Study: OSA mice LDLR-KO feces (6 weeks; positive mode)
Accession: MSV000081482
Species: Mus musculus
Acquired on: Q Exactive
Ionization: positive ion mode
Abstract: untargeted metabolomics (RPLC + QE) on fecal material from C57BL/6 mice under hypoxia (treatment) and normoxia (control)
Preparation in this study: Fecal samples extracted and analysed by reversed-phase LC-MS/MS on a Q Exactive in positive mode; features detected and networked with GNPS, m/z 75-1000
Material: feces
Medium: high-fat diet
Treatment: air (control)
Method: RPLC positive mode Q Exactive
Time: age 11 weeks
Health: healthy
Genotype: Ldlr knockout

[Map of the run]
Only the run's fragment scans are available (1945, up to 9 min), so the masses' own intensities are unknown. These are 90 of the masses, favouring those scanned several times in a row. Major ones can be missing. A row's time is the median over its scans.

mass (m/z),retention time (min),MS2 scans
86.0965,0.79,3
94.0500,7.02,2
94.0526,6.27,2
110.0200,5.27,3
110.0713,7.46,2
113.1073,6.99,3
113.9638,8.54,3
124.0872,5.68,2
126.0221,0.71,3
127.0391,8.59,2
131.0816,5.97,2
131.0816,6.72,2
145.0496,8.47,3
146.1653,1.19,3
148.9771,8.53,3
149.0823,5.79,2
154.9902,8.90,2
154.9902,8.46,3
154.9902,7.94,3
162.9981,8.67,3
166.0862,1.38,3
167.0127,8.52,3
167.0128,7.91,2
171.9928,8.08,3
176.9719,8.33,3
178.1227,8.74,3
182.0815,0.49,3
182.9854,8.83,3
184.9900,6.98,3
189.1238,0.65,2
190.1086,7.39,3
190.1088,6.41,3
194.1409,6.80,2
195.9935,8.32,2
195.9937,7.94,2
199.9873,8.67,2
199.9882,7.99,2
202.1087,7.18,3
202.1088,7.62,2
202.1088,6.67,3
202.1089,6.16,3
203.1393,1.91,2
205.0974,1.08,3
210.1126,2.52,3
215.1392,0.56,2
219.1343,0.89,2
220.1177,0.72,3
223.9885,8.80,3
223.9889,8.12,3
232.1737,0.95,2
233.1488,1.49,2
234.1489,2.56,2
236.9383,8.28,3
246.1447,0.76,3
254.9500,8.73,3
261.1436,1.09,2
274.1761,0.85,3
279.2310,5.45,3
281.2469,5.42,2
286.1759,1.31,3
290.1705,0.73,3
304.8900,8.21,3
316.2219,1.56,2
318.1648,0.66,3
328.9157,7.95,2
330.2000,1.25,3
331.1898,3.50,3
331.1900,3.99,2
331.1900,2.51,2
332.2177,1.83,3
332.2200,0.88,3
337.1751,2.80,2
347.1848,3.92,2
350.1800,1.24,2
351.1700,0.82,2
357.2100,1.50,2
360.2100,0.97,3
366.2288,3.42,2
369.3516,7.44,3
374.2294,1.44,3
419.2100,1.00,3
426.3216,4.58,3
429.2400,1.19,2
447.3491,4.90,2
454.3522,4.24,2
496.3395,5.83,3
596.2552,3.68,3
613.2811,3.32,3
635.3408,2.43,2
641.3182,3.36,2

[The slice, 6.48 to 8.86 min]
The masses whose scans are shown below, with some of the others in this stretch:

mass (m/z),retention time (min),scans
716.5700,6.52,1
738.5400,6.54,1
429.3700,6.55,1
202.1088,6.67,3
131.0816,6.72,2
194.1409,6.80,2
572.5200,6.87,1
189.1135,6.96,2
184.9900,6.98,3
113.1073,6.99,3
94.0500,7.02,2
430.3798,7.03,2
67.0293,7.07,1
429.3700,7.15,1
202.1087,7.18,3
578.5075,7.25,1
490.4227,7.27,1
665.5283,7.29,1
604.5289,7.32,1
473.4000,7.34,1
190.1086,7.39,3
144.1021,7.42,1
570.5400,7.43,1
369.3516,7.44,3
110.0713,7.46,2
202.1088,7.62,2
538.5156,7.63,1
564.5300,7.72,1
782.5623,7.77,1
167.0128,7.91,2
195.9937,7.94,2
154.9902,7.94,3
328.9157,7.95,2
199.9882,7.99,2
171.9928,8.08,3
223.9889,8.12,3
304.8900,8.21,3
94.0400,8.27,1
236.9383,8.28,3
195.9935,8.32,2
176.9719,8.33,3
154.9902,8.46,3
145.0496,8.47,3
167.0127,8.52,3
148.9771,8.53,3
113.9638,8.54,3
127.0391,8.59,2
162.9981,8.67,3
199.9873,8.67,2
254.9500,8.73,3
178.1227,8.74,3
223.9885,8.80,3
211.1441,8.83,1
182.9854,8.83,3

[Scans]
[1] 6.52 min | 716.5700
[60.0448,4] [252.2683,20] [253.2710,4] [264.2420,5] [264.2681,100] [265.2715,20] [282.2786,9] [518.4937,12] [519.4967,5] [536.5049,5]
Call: Likely the lipid HexCer 34:1;O3 (C40H77NO9, [M+H]+).
Peak assignments:
  536.5049 C34H66NO3+ loss of C6H12O6
  518.4937 C34H64NO2+ loss of C6H14O7
  282.2786 C18H36NO+
  264.2681 C18H34N+
  252.2683 C17H34N+
  60.0448 C2H6NO+

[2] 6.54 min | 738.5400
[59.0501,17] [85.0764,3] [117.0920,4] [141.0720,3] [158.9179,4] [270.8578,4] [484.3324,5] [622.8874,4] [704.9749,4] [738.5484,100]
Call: Fragments with one fitting formula: 117.0920 C6H13O2+, 85.0764 C4H9N2+, 59.0501 C3H7O+.

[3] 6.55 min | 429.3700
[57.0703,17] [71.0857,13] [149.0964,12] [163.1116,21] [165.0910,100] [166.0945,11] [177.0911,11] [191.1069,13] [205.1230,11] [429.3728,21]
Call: Ion formula C29H49O2+; adduct and structure open.
Possible structures (probability):
  Cc1c(C)c2c(c(C)c1O)C=CC(C)(CCCC(C)CCCC(C)CCCC(C)C)O2 as [M+H]+: 0.12
  Tocopherylquinone, CC1=C(C)C(=O)C(CCC(C)(O)CCCC(C)CCCC(C)CCCC(C)C)=C(C)C1=O as [M+H-H2O]+: 0.09
  Cc1c(C)c2c(c(C)c1O)CCC(C)(CCCC(C)CCCC(C)CCCC(C)(C)O)O2 as [M+H-H2O]+: 0.04
  13-hydroxy-alpha-tocopherol, Cc1c(C)c2c(c(C)c1O)CCC(C)(CCCC(C)CCCC(C)CCCC(C)CO)O2 as [M+H-H2O]+: 0.03
  other: 0.72
Peak assignments:
  429.3728 precursor
  205.1230 C13H17O2+
  191.1069 C12H15O2+
  177.0911 C11H13O2+
  165.0910 C10H13O2+
  163.1116 C11H15O+
  149.0964 C10H13O+
  71.0857 C5H11+
  57.0703 C4H9+

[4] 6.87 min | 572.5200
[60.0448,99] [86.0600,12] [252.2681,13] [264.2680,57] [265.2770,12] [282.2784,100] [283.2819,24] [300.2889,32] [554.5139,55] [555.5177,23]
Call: C34H70NO5+; most likely C34H69NO5 as [M+H]+. No structure assigned. Class: Sphingolipids.
Peak assignments:
  554.5139 C34H68NO4+ loss of H2O
  300.2889 C18H38NO2+
  282.2784 C18H36NO+
  264.2680 C18H34N+
  252.2681 C17H34N+
  86.0600 C4H8NO+
  60.0448 C2H6NO+

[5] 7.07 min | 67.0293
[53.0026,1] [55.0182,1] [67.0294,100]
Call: Best ion formula, uncertain: C3H3N2+. May be an in-source fragment.

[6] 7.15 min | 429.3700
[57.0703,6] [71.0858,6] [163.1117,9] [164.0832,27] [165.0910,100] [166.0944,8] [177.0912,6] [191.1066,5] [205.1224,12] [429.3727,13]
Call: Ion formula C29H49O2+; adduct and structure open.
Possible structures for C29H48O2 [M+H]+ (probability):
  Cc1c(C)c2c(c(C)c1O)CCC(C)(C=CCC(C)CCCC(C)CCCC(C)C)O2: 0.26
  other: 0.74
Peak assignments:
  429.3727 precursor
  205.1224 C13H17O2+
  191.1066 C12H15O2+
  177.0912 C11H13O2+
  165.0910 C10H13O2+
  164.0832 C10H12O2+•
  163.1117 C11H15O+
  71.0858 C5H11+
  57.0703 C4H9+

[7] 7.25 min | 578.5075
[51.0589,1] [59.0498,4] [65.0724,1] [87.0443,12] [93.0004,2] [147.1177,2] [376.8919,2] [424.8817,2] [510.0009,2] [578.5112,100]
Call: Tentatively the lipid Cer 34:0;O3 (C34H69NO4, [M+Na]+). This ion alone may not settle the call.
Peak assignments:
  578.5112 precursor
  147.1177 C11H15+
  87.0443 C4H7O2+
  59.0498 C3H7O+

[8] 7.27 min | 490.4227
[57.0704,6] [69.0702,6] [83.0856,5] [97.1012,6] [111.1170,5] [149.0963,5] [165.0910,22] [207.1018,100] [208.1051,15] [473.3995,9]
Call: [M+NH4]+ of alpha-TOCHOPHERYL ACETATE (C31H52O3); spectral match. CC(=O)Oc1c(C)c(C)c2c(c1C)CCC(C)(CCCC(C)CCCC(C)CCCC(C)C)O2 Branching and double-bond position are not determined by this spectrum.
Peak assignments:
  207.1018 C12H15O3+
  165.0910 C10H13O2+
  149.0963 C10H13O+
  111.1170 C8H15+
  97.1012 C7H13+
  83.0856 C6H11+
  69.0702 C5H9+
  57.0704 C4H9+

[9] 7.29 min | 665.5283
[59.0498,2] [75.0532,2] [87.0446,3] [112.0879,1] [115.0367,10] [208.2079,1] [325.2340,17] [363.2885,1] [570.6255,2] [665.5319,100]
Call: Fragments with one fitting formula: 87.0446 C4H7O2+, 59.0498 C3H7O+.

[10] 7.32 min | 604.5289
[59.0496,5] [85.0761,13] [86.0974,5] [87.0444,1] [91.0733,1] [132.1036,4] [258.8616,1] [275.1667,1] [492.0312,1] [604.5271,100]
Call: Fragments with one fitting formula: 87.0444 C4H7O2+, 86.0974 C5H12N+, 85.0761 C4H9N2+, 59.0496 C3H7O+.

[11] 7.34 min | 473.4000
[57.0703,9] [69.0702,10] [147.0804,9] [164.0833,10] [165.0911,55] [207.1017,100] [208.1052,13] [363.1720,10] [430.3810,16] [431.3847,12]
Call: Level 2: alpha-TOCHOPHERYL ACETATE | C31H52O3 | [M+H]+ | CC(=O)Oc1c(C)c(C)c2c(c1C)CCC(C)(CCCC(C)CCCC(C)CCCC(C)C)O2 Chain, branch and double-bond positions are not determined.
Peak assignments:
  207.1017 C12H15O3+
  165.0911 C10H13O2+
  147.0804 C10H11O+
  69.0702 C5H9+
  57.0703 C4H9+

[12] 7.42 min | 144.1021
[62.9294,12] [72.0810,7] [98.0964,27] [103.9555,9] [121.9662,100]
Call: Best ion formula, uncertain: C7H14NO2+. Some main peaks are unassigned, so the spectrum may be mixed.

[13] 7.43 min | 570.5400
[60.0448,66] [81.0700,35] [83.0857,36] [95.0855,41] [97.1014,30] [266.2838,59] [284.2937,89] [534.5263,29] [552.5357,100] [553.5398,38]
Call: C35H72NO4+; most likely C35H71NO4 as [M+H]+. No structure assigned.
Peak assignments:
  552.5357 C35H70NO3+ loss of H2O
  534.5263 C35H68NO2+ loss of 2 H2O
  284.2937 C18H38NO+
  266.2838 C18H36N+
  97.1014 C7H13+
  95.0855 C7H11+
  83.0857 C6H11+
  81.0700 C6H9+
  60.0448 C2H6NO+

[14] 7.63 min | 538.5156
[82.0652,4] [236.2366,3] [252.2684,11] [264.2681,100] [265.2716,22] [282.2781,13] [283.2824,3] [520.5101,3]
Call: [M+H]+ of Cer 18:1;O2/16:0, C34H67NO3; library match, given at the level the spectrum supports.
Peak assignments:
  520.5101 C34H66NO2+ loss of H2O
  282.2781 C18H36NO+
  264.2681 C18H34N+
  252.2684 C17H34N+
  82.0652 C5H8N+

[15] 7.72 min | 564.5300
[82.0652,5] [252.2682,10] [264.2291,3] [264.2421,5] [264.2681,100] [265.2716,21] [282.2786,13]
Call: C36H70NO3+; most likely C36H69NO3 as [M+H]+. No structure assigned.
Peak assignments:
  282.2786 C18H36NO+
  264.2681 C18H34N+
  252.2682 C17H34N+
  82.0652 C5H8N+

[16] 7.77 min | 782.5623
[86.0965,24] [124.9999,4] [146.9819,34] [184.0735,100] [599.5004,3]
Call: Ion formula C42H82NNaO8P+; adduct and structure open.
Peak assignments:
  146.9819 C2H5NaO4P+
  86.0965 C5H12N+

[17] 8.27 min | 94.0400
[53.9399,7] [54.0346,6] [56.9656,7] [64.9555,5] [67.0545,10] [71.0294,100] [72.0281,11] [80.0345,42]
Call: Not annotated.

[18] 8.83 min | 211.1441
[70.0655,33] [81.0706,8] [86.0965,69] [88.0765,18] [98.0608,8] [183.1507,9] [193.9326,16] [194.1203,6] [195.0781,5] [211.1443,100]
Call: [M+H]+ of C11H18N2O2. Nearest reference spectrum Cyclo(proline-leucine), CC(C)CC1N=C(O)C2CCCN2C1=O; the fit is partial, so an isomer is as likely.
Peak assignments:
  211.1443 precursor
  183.1507 C10H19N2O+ loss of CO
  98.0608 C5H8NO+ loss of C6H11NO
  86.0965 C5H12N+ loss of C6H7NO2
  70.0655 C4H8N+ loss of C7H11NO2

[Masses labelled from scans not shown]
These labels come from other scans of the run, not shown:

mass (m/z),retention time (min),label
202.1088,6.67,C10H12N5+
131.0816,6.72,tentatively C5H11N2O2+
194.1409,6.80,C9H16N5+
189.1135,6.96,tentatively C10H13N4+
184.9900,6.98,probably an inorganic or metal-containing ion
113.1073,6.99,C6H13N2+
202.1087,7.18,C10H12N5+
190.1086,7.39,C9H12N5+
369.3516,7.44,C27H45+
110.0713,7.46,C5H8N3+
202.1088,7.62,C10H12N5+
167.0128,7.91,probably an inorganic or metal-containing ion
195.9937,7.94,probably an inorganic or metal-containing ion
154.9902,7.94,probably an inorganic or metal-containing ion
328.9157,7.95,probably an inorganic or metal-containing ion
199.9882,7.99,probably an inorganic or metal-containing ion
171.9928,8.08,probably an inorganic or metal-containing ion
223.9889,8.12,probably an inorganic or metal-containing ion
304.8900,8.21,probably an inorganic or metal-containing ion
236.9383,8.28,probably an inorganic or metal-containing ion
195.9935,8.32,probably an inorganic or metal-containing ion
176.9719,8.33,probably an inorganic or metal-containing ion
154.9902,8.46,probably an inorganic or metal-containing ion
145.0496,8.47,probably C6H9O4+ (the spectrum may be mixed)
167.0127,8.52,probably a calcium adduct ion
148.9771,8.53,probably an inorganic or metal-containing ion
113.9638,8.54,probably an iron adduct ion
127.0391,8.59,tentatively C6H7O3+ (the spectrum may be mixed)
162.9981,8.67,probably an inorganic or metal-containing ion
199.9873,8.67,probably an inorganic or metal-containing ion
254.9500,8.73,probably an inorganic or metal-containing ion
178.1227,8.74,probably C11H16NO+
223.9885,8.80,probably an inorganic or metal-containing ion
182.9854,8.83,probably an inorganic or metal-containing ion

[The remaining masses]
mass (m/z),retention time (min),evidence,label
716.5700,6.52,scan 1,"likely HexCer 34:1;O3, C40H77NO9 [M+H]+"
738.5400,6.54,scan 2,no label
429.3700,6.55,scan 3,C29H49O2+
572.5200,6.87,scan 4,probably C34H69NO5 [M+H]+
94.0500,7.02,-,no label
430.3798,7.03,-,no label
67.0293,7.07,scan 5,tentatively C3H3N2+
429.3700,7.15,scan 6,C29H49O2+
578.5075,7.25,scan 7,"tentatively Cer 34:0;O3, C34H69NO4 [M+Na]+"
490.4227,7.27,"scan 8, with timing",probably [M+NH4]+ of the molecule that gives 473.4000 (putatively alpha-TOCHOPHERYL ACETATE or an isomer)
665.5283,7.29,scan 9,no label
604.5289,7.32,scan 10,no label
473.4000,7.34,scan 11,"putatively alpha-TOCHOPHERYL ACETATE or an isomer, C31H52O3 [M+H]+"
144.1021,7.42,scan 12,tentatively C7H14NO2+ (the spectrum may be mixed)
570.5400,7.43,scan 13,probably C35H71NO4 [M+H]+
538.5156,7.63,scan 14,"putatively Cer 18:1;O2/16:0, C34H67NO3 [M+H]+"
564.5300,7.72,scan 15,probably C36H69NO3 [M+H]+
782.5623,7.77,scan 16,C42H82NNaO8P+
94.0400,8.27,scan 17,no label
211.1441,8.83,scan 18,"tentatively Cyclo(proline-leucine) or an isomer, C11H18N2O2 [M+H]+"

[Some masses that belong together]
- At 7.34 min, 2 masses probably come from one molecule, putatively alpha-TOCHOPHERYL ACETATE or an isomer (C31H52O3): 473.4000 [M+H]+ and 490.4227 [M+NH4]+.